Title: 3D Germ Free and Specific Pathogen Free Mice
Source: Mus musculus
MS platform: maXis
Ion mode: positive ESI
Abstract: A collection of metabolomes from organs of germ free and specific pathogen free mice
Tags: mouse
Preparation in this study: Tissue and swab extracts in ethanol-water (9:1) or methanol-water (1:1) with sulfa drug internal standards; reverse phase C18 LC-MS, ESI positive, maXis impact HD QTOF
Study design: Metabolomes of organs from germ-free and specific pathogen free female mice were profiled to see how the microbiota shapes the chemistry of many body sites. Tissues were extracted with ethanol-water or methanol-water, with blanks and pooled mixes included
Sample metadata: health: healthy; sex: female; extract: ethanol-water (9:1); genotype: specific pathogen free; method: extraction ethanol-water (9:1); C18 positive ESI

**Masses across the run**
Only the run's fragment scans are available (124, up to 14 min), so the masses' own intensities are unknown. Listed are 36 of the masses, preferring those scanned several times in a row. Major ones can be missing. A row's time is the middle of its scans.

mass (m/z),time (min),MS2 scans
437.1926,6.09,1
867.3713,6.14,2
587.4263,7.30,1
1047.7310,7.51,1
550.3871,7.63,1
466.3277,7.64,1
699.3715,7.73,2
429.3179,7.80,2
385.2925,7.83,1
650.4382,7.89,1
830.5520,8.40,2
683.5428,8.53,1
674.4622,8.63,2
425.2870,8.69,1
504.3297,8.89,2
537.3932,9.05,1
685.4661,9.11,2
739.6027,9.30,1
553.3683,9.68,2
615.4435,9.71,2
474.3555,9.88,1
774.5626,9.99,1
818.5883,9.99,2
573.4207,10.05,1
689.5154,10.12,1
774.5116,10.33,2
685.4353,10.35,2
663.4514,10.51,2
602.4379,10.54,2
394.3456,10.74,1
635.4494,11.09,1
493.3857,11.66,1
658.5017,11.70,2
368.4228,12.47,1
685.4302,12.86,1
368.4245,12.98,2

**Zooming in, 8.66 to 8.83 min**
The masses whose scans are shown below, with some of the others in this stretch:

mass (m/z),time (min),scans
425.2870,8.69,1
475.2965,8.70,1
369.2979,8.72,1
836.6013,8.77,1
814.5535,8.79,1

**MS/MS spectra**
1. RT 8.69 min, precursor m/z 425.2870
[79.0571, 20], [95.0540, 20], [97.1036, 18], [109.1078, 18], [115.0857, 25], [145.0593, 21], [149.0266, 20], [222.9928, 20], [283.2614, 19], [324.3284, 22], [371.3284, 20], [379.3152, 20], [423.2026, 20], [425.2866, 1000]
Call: Ion formula probably C22H42NaO6+. Another ion of the same compound would help confirm this.

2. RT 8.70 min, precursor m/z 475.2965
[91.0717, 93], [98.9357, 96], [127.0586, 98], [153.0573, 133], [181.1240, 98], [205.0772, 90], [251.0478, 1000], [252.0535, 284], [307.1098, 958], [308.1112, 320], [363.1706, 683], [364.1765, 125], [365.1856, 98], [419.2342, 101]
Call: Ion C28H44O4P+, likely [M+H]+ of C28H43O4P; structure open. Confidence 0.77.
Candidates for C28H43O4P [M+H]+, with the chance of each: CC(C)(C)CC(C)(C)c1ccc(OP(=O)(O)Oc2ccc(C(C)(C)CC(C)(C)C)cc2)cc1, p=20%; bis(2,4-ditert-butylphenyl) hydrogen phosphate, CC(C)(C)c1ccc(OP(=O)(O)Oc2ccc(C(C)(C)C)cc2C(C)(C)C)c(C(C)(C)C)c1, p=8%; bis(4-tert-butylphenyl) 2-ethylhexyl phosphate, CCCCC(CC)COP(=O)(Oc1ccc(C(C)(C)C)cc1)Oc1ccc(C(C)(C)C)cc1, p=3%; other, p=69%

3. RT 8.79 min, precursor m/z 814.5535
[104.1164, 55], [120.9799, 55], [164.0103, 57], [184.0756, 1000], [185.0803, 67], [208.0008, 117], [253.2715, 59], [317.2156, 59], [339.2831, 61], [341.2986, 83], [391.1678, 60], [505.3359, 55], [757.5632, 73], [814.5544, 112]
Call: Ion formula probably C44H81NO10P+. This scan alone may not settle the call. Confidence 0.77.
Candidates, with the chance of each: p-isopgf2-pc, CCCCCCCCCCCCCCCC(=O)OCC(COP(=O)([O-])OCC[N+](C)(C)C)OC(=O)CCCC=CCC1C(O)CC(O)C1C=CC(O)CCCCC as [M+H-H2O]+, p=5%; CCCCCCCCC=CCCCCCCC=COCC(COP(=O)([O-])OCC[N+](C)(C)C)OC(=O)CC=CCC1C(O)CC(O)C1C=CC(O)CCCCC as [M+H]+, p=3%; CCCCCCC=CCCCCCCCCC=COCC(COP(=O)([O-])OCC[N+](C)(C)C)OC(=O)CC=CCC1C(O)CC(O)C1C=CC(O)CCCCC as [M+H]+, p=3%; other, p=89%

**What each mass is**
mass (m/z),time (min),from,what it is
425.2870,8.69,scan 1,tentatively C22H42NaO6+
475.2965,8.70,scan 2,probably C28H43O4P [M+H]+
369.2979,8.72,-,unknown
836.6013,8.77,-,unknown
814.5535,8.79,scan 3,tentatively C44H81NO10P+